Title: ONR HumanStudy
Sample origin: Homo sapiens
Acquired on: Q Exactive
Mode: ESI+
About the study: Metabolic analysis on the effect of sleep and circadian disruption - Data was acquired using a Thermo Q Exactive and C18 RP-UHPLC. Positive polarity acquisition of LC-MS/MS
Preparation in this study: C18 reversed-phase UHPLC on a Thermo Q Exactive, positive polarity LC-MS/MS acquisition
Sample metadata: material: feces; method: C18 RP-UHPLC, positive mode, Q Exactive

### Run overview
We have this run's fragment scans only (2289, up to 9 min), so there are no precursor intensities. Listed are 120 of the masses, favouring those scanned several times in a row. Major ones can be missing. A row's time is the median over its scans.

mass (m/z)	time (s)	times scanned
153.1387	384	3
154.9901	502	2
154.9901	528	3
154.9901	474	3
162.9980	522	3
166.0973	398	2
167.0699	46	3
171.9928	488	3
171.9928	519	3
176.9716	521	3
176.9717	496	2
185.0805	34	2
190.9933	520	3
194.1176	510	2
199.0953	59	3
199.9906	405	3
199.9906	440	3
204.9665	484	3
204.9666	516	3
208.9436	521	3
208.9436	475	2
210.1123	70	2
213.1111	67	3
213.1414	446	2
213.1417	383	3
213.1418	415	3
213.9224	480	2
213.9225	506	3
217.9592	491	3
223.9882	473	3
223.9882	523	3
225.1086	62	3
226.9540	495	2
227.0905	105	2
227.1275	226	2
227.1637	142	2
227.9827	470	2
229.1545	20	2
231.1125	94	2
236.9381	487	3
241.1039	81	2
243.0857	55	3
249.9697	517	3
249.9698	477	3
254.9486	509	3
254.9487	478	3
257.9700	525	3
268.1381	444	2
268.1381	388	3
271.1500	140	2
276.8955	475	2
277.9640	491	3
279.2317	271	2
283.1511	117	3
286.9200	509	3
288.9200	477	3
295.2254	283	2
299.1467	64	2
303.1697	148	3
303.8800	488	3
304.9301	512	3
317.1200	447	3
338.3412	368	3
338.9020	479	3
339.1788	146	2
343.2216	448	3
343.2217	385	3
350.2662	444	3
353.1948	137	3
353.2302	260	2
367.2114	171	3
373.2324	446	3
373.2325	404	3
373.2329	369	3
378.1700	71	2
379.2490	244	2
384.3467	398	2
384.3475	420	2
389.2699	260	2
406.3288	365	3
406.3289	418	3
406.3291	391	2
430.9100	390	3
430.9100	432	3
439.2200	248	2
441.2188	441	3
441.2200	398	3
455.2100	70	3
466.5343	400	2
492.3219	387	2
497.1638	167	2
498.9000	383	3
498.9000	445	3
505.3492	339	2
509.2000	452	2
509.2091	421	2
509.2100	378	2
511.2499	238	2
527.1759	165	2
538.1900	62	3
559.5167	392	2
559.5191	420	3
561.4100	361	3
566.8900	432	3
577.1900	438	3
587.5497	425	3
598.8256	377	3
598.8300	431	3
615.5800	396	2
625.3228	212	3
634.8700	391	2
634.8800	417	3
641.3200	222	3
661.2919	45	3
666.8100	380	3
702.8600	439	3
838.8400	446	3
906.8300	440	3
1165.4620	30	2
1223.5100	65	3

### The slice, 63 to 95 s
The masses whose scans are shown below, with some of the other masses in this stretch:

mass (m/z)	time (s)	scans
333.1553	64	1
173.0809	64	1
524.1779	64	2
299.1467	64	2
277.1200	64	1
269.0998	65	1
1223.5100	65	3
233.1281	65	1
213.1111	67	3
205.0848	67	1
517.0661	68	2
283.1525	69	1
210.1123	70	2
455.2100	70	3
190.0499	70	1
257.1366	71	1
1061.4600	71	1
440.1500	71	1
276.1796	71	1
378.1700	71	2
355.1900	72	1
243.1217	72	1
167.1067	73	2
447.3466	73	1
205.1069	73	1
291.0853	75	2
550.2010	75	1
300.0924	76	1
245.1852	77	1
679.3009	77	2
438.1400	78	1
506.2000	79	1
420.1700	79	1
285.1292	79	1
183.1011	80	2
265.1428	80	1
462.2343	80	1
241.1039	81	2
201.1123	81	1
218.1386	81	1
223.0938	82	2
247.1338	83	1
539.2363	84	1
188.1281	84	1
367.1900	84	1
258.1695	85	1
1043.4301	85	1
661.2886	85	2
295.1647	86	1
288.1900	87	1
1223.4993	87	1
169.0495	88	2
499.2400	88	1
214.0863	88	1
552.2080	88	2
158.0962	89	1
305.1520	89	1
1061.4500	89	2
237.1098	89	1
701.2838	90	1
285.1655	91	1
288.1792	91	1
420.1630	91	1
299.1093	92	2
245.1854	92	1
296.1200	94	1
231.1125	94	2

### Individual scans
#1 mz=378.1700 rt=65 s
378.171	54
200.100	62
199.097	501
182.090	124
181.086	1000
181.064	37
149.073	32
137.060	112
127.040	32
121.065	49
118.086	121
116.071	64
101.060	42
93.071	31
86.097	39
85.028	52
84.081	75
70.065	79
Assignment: By mass alone: 118.086 C5H12NO2+, 116.071 C5H10NO2+, 85.028 C4H5O2+, 84.081 C5H10N+, 70.065 C4H8N+. Formula: undetermined. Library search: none.

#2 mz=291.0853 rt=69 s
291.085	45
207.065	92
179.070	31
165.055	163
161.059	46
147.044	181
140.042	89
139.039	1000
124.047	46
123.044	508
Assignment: Neutral formula C15H14O6 ([M+H]+); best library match epicatechin, SMILES Oc1cc(O)c2c(c1)OC(c1ccc(O)c(O)c1)C(O)C2. Alternative with the same formula: 3`,4,4`,5,7-Pentahydroxyflavan (Oc1cc(O)c2c(c1)OC(c1ccc(O)c(O)c1)CC2O). (Flavonoids).
Fragment ions: 123.044 C7H7O2+ | 139.039 C7H7O3+ | 147.044 C9H7O2+ | 161.059 C10H9O2+ | 165.055 C9H9O3+ | 179.070 C10H11O3+ | 207.065 C11H11O4+ (loss of C4H4O2) | 291.085 C15H15O6+ precursor

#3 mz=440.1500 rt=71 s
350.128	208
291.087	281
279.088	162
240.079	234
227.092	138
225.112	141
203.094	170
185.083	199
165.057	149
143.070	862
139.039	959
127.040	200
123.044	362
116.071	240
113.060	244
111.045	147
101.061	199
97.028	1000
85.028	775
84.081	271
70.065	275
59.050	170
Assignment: By mass alone: 139.039 C7H7O3+, 116.071 C5H10NO2+, 111.045 C6H7O2+, 101.061 C5H9O2+, 85.028 C4H5O2+, 84.081 C5H10N+, 70.065 C4H8N+, 59.050 C3H7O+. Often a marker: 84.081 (lysine or pipecolate immonium), 70.065 (proline immonium); isomers are possible. Candidate ion formulas, none certain: C19H26N3O7S+, score 0.13. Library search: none.

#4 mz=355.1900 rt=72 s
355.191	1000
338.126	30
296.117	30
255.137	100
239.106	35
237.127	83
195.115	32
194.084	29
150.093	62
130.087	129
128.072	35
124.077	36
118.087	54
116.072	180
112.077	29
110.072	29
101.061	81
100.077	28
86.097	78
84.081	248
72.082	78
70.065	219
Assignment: Losses from the precursor: C3H9N to 296.117. By mass alone: 130.087 C6H12NO2+, 118.087 C5H12NO2+, 101.061 C5H9O2+, 86.097 C5H12N+, 84.081 C5H10N+, 72.082 C4H10N+, 70.065 C4H8N+. Often a marker: 86.097 (leucine or isoleucine immonium), 84.081 (lysine or pipecolate immonium), 70.065 (proline immonium); isomers are possible. Formula: undetermined. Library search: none.

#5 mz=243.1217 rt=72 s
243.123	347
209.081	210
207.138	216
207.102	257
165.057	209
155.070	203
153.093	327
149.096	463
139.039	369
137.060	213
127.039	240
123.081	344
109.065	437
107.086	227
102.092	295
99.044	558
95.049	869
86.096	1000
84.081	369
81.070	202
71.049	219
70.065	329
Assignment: Losses from the precursor: 2 H2O to 207.102, C6H10O5 to 81.070. By mass alone: 107.086 C8H11+, 86.096 C5H12N+, 84.081 C5H10N+, 81.070 C6H9+, 70.065 C4H8N+. Often a marker: 86.096 (leucine or isoleucine immonium), 84.081 (lysine or pipecolate immonium), 70.065 (proline immonium); isomers are possible. Formula: undetermined. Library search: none.

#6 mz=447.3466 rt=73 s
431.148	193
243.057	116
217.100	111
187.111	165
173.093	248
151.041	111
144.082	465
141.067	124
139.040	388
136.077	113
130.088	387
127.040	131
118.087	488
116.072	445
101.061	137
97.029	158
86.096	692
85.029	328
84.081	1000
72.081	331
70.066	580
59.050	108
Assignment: By mass alone: 127.040 C6H7O3+, 101.061 C5H9O2+, 97.029 C5H5O2+, 86.096 C5H12N+, 85.029 C4H5O2+, 84.081 C5H10N+, 72.081 C4H10N+, 70.066 C4H8N+, 59.050 C3H7O+. Often a marker: 86.096 (leucine or isoleucine immonium), 84.081 (lysine or pipecolate immonium), 70.066 (proline immonium); isomers are possible. Formula: undetermined. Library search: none.

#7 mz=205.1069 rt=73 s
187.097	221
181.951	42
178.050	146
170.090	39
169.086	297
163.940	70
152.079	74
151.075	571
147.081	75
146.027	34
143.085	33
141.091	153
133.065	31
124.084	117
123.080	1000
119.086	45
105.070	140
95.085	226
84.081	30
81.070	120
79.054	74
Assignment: Ion C9H17O5+, likely [M+H]+ of C9H16O5; structure open. (p = 0.96).
Fragment ions: 79.054 C6H7+ | 81.070 C6H9+ | 95.085 C7H11+ | 105.070 C8H9+ | 141.091 C8H13O2+ (loss of CH2O2 + H2O) | 151.075 C9H11O2+ (loss of 3 H2O) | 169.086 C9H13O3+ (loss of 2 H2O) | 187.097 C9H15O4+ (loss of H2O)

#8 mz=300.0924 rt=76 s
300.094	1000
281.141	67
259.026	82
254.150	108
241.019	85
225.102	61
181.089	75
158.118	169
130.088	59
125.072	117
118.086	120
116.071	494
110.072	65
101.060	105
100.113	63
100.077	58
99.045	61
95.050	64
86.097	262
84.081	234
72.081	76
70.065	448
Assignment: Losses from the precursor: C3H9N to 241.019. Candidate ion formulas, none certain: C9H18NO10+, score 0.62. Assuming C9H18NO10+: peaks explained: 241.019 C6H9O10+, 101.060 C5H9O2+, 99.045 C5H7O2+, 95.050 C6H7O+. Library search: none.

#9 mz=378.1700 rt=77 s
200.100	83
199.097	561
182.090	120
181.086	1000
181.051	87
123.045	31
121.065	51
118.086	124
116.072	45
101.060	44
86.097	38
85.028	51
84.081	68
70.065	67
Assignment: By mass alone: 118.086 C5H12NO2+, 85.028 C4H5O2+, 84.081 C5H10N+, 70.065 C4H8N+. Formula: undetermined. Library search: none.

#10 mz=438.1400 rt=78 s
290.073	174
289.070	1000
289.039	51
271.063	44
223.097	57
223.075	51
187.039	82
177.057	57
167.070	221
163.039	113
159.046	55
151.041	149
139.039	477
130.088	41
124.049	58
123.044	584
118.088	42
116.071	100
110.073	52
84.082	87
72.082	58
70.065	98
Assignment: Ion C20H24NO10+, likely [M+NH4]+ of C20H20O10; structure open. (p = 0.96).
Fragment ions: 123.044 C7H7O2+ | 139.039 C7H7O3+ | 163.039 C9H7O3+ | 167.070 C9H11O3+ | 187.039 C11H7O3+ | 223.075 C15H11O2+ | 223.097 C12H15O4+ | 289.070 C15H13O6+

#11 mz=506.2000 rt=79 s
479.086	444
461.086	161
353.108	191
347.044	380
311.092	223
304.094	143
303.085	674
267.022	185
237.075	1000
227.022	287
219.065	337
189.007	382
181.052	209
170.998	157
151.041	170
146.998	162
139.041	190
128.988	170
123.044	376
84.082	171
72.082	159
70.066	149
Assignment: By mass alone: 84.082 C5H10N+, 72.082 C4H10N+, 70.066 C4H8N+. Often a marker: 84.082 (lysine or pipecolate immonium); isomers are possible. Formula: undetermined. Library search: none.

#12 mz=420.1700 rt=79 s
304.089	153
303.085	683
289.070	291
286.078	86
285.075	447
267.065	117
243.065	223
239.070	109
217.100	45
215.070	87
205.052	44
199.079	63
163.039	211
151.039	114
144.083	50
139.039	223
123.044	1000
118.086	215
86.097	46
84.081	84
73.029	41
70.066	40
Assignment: By mass alone: 139.039 C7H7O3+, 118.086 C5H12NO2+, 84.081 C5H10N+. Formula: undetermined. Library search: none.

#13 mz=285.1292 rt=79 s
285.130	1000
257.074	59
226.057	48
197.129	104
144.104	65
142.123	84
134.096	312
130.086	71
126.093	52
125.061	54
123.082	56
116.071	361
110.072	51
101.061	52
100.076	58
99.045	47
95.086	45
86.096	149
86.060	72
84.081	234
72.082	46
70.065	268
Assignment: Losses from the precursor: C3H9N to 226.057. By mass alone: 116.071 C5H10NO2+, 101.061 C5H9O2+, 100.076 C5H10NO+, 99.045 C5H7O2+, 95.086 C7H11+, 86.060 C4H8NO+, 84.081 C5H10N+, 72.082 C4H10N+, 70.065 C4H8N+. Often a marker: 84.081 (lysine or pipecolate immonium), 70.065 (proline immonium); isomers are possible. Candidate ion formulas, none certain: C9H21N2O8+, score 0.26. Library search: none.

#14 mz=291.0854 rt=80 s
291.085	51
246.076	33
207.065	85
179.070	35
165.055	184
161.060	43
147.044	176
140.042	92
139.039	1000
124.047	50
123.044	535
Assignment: epicatechin, C15H14O6, [M+H]+, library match (level 2). SMILES Oc1cc(O)c2c(c1)OC(c1ccc(O)c(O)c1)C(O)C2 Could also be 3`,4,4`,5,7-Pentahydroxyflavan (Oc1cc(O)c2c(c1)OC(c1ccc(O)c(O)c1)CC2O). Belongs to Phenylpropanoids and polyketides / Flavonoids.
Fragment ions: 123.044 C7H7O2+ | 139.039 C7H7O3+ | 147.044 C9H7O2+ | 161.060 C10H9O2+ | 165.055 C9H9O3+ | 179.070 C10H11O3+ | 207.065 C11H11O4+ (loss of C4H4O2) | 291.085 C15H15O6+ precursor

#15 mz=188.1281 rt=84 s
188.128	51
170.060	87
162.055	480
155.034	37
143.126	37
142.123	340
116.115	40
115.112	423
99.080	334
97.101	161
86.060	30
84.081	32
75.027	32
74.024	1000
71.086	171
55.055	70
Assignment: Tentatively 2-amino-4-oxononanoic acid, CCCCCC(=O)CC(N)C(=O)O (C9H17NO3, [M+H]+). (p = 0.68). Class: Carboxylic acids and derivatives.
Fragment ions: 55.055 C4H7+ | 71.086 C5H11+ | 74.024 C2H4NO2+ | 97.101 C7H13+ (loss of C2H5NO3) | 99.080 C6H11O+ (loss of C3H7NO2) | 115.112 C7H15O+ (loss of C2H3NO2) | 142.123 C8H16NO+ (loss of CH2O2) | 188.128 C9H18NO3+ precursor
Ranked candidates for C9H17NO3 [M+H]+: 0.68 2-amino-4-oxononanoic acid, CCCCCC(=O)CC(N)C(=O)O | 0.32 other

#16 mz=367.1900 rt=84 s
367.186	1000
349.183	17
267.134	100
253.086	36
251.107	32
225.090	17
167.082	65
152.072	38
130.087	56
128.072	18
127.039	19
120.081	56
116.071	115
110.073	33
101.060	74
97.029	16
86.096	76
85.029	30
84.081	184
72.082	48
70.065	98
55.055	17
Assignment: By mass alone: 130.087 C6H12NO2+, 127.039 C6H7O3+, 120.081 C8H10N+, 116.071 C5H10NO2+, 97.029 C5H5O2+, 86.096 C5H12N+, 84.081 C5H10N+, 72.082 C4H10N+, 70.065 C4H8N+, 55.055 C4H7+. Often a marker: 120.081 (phenylalanine immonium), 86.096 (leucine or isoleucine immonium), 84.081 (lysine or pipecolate immonium); isomers are possible. Candidate ion formulas, none certain: C15H31N2O6S+, score 0.32. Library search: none.

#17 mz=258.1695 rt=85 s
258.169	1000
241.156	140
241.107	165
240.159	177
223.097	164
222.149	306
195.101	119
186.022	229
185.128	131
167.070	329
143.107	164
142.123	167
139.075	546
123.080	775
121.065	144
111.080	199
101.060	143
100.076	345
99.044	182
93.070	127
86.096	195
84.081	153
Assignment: Best ion formula, uncertain: C13H24NO4+. (p = 0.81).
Fragment ions: 84.081 C5H10N+ | 86.096 C5H12N+ | 93.070 C7H9+ | 99.044 C5H7O2+ | 100.076 C5H10NO+ | 101.060 C5H9O2+ | 111.080 C7H11O+ | 121.065 C8H9O+ | 139.075 C8H11O2+ | 142.123 C8H16NO+ | 143.107 C8H15O2+ | 195.101 C11H15O3+ | 222.149 C13H20NO2+ (loss of 2 H2O) | 240.159 C13H22NO3+ (loss of H2O) | 258.169 C13H24NO4+ precursor

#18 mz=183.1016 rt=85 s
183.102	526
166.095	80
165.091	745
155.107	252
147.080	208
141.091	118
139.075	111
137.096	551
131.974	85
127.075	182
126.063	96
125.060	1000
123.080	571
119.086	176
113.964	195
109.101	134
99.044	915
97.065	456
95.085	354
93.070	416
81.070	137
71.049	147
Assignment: The ion is C10H15O3+. (p = 1.00).
Fragment ions: 71.049 C4H7O+ | 81.070 C6H9+ | 93.070 C7H9+ (loss of C3H6O3) | 95.085 C7H11+ (loss of C3H4O3) | 97.065 C6H9O+ (loss of C4H6O2) | 99.044 C5H7O2+ (loss of C5H8O) | 109.101 C8H13+ (loss of C2H2O3) | 119.086 C9H11+ (loss of CH2O2 + H2O) | 125.060 C7H9O2+ (loss of C3H6O) | 127.075 C7H11O2+ (loss of C3H4O) | 137.096 C9H13O+ (loss of CH2O2) | 139.075 C8H11O2+ (loss of C2H4O) | 141.091 C8H13O2+ (loss of C2H2O) | 147.080 C10H11O+ (loss of 2 H2O) | 155.107 C9H15O2+ (loss of CO) | 165.091 C10H13O2+ (loss of H2O) | 183.102 C10H15O3+ precursor

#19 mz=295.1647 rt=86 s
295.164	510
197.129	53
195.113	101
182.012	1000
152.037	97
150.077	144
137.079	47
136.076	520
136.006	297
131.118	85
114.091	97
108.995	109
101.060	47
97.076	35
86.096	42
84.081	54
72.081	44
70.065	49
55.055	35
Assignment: The ion is C15H23N2O4+.

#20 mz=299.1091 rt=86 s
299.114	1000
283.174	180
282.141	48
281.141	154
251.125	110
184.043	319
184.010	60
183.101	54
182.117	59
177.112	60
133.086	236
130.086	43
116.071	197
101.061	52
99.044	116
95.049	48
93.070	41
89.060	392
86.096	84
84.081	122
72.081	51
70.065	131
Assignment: By mass alone: 101.061 C5H9O2+, 93.070 C7H9+, 89.060 C4H9O2+, 86.096 C5H12N+, 84.081 C5H10N+, 72.081 C4H10N+, 70.065 C4H8N+. Often a marker: 89.060 (polyethylene glycol unit), 86.096 (leucine or isoleucine immonium), 84.081 (lysine or pipecolate immonium); isomers are possible. Formula: undetermined. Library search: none.

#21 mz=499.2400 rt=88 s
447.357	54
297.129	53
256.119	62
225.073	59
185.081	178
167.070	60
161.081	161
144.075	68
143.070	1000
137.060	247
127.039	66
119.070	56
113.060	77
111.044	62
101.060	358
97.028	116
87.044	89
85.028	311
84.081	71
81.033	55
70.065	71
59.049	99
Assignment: Ion C21H39O13+, likely [M+H]+ of C21H38O13; structure open. (p = 0.84).
Fragment ions: 59.049 C3H7O+ | 81.033 C5H5O+ | 85.028 C4H5O2+ | 87.044 C4H7O2+ | 97.028 C5H5O2+ | 101.060 C5H9O2+ | 111.044 C6H7O2+ | 113.060 C6H9O2+ | 119.070 C5H11O3+ | 127.039 C6H7O3+ | 137.060 C8H9O2+ | 143.070 C7H11O3+ | 161.081 C7H13O4+ | 167.070 C9H11O3+ | 185.081 C9H13O4+

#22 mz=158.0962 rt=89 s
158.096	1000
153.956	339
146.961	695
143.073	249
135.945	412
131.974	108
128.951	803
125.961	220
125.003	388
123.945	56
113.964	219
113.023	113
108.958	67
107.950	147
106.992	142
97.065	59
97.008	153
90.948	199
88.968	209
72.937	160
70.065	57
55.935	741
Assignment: Best ion formula, uncertain: C11H12N+. Possibly formed in the source. Much of the strong signal is not assigned to this ion.

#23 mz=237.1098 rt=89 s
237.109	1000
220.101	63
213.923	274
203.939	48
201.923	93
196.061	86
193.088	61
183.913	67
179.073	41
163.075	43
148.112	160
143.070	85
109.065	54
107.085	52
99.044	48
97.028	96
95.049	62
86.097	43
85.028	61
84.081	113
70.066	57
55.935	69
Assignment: By mass alone: 107.085 C8H11+, 86.097 C5H12N+, 85.028 C4H5O2+, 84.081 C5H10N+, 70.066 C4H8N+. Often a marker: 86.097 (leucine or isoleucine immonium), 84.081 (lysine or pipecolate immonium), 70.066 (proline immonium); isomers are possible. Formula: undetermined. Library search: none.

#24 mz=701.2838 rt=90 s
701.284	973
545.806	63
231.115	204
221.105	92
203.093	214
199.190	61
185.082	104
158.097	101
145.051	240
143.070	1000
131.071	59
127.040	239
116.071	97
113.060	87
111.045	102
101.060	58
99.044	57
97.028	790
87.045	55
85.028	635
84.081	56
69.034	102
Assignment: By mass alone: 158.097 C11H12N+, 131.071 C6H11O3+, 116.071 C5H10NO2+, 113.060 C6H9O2+, 111.045 C6H7O2+, 101.060 C5H9O2+, 99.044 C5H7O2+, 87.045 C4H7O2+, 85.028 C4H5O2+, 84.081 C5H10N+, 69.034 C4H5O+. Formula: undetermined. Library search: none.

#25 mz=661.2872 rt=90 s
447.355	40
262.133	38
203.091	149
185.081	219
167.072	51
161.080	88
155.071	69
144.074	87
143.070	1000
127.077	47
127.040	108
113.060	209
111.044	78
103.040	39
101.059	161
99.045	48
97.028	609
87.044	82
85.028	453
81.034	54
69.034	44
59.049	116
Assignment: Ion C27H49O18+, likely [M+H]+ of C27H48O18; structure open. (p = 0.80).
Fragment ions: 59.049 C3H7O+ | 69.034 C4H5O+ | 81.034 C5H5O+ | 85.028 C4H5O2+ | 87.044 C4H7O2+ | 97.028 C5H5O2+ | 99.045 C5H7O2+ | 101.059 C5H9O2+ | 111.044 C6H7O2+ | 113.060 C6H9O2+ | 143.070 C7H11O3+ | 155.071 C8H11O3+ | 161.080 C7H13O4+ | 185.081 C9H13O4+ | 203.091 C9H15O5+

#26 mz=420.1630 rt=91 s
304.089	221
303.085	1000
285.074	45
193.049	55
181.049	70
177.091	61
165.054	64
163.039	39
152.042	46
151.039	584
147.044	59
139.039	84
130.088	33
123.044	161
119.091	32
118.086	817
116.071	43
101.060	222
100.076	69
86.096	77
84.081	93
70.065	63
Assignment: Ion C21H26NO8+, likely [M+H]+ of C21H25NO8; structure open. (p = 0.82).
Fragment ions: 70.065 C4H8N+ | 84.081 C5H10N+ | 86.096 C5H12N+ | 100.076 C5H10NO+ | 101.060 C5H9O2+ | 116.071 C5H10NO2+ | 118.086 C5H12NO2+ | 123.044 C7H7O2+ | 139.039 C7H7O3+ | 147.044 C9H7O2+ | 151.039 C8H7O3+ | 165.054 C9H9O3+ | 177.091 C11H13O2+ | 181.049 C9H9O4+ | 193.049 C10H9O4+ | 285.074 C16H13O5+ | 303.085 C16H15O6+
Ranked candidates for C21H25NO8 [M+H]+: 0.14 CC(C)C(NCc1c(O)cc(O)c2c1OC(c1ccc(O)c(O)c1)C(O)C2)C(=O)O (in silico) | 0.86 other

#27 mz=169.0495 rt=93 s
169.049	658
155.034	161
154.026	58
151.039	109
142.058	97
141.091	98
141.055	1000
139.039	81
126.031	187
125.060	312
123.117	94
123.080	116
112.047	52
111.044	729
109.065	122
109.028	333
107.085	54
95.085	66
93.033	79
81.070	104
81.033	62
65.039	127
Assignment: The ion is C8H9O4+. (p = 1.00).
Fragment ions: 65.039 C5H5+ | 81.033 C5H5O+ (loss of C3H4O3) | 81.070 C6H9+ (loss of C2O4) | 93.033 C6H5O+ (loss of C2H4O3) | 109.028 C6H5O2+ (loss of C2H4O2) | 111.044 C6H7O2+ (loss of C2H2O2) | 125.060 C7H9O2+ (loss of CO2) | 126.031 C6H6O3+• | 139.039 C7H7O3+ (loss of CH2O) | 141.055 C7H9O3+ (loss of CO) | 151.039 C8H7O3+ (loss of H2O) | 155.034 C7H7O4+ (loss of CH2) | 169.049 C8H9O4+ precursor

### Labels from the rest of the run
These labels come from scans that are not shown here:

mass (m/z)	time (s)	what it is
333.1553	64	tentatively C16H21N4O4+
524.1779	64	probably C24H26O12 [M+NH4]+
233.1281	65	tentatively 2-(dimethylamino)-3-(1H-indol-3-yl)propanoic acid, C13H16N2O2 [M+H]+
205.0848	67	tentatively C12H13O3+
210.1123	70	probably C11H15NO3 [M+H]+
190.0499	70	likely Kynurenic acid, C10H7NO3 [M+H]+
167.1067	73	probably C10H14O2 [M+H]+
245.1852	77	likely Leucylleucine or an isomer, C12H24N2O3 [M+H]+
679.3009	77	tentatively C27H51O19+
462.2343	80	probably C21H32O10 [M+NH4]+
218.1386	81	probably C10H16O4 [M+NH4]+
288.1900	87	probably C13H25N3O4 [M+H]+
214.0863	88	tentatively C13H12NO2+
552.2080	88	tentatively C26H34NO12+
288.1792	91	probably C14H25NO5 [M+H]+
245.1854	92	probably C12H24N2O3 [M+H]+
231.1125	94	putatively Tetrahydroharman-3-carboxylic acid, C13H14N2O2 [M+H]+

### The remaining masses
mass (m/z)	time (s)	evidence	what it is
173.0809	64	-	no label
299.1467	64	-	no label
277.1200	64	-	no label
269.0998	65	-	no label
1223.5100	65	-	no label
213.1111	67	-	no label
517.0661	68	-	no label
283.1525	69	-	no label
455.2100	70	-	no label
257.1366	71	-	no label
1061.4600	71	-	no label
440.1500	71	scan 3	no label
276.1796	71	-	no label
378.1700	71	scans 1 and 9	no label
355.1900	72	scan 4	no label
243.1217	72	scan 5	no label
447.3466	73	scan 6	no label
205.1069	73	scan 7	probably C9H16O5 [M+H]+
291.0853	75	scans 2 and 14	putatively epicatechin or an isomer, C15H14O6 [M+H]+
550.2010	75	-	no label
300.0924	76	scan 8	no label
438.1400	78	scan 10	probably C20H20O10 [M+NH4]+
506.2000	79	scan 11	no label
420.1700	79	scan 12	no label
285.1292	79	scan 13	no label
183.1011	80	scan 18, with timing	probably [M+H-H2O]+ of the molecule that gives 218.1386 (C10H16O4)
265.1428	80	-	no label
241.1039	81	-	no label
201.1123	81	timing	probably [M+H]+ of the molecule that gives 218.1386 (C10H16O4)
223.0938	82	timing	probably [M+Na]+ of the molecule that gives 218.1386 (C10H16O4)
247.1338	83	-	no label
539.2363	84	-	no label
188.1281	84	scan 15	tentatively 2-amino-4-oxononanoic acid, C9H17NO3 [M+H]+
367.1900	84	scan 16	no label
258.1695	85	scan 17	tentatively C13H24NO4+
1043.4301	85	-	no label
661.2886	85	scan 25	probably C27H48O18 [M+H]+
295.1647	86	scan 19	probably C15H23N2O4+
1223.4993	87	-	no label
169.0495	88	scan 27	C8H9O4+
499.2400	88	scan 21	probably C21H38O13 [M+H]+
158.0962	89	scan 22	tentatively C11H12N+ (the spectrum may be mixed)
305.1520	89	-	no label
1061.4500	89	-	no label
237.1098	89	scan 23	no label
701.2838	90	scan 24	no label
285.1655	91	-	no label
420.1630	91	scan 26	probably C21H25NO8 [M+H]+
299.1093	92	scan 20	no label
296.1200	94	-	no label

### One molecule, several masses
- At 81 s, 4 masses probably come from one molecule, C10H16O4: 218.1386 [M+NH4]+, 201.1123 [M+H]+, 223.0938 [M+Na]+ and 183.1011 [M+H-H2O]+.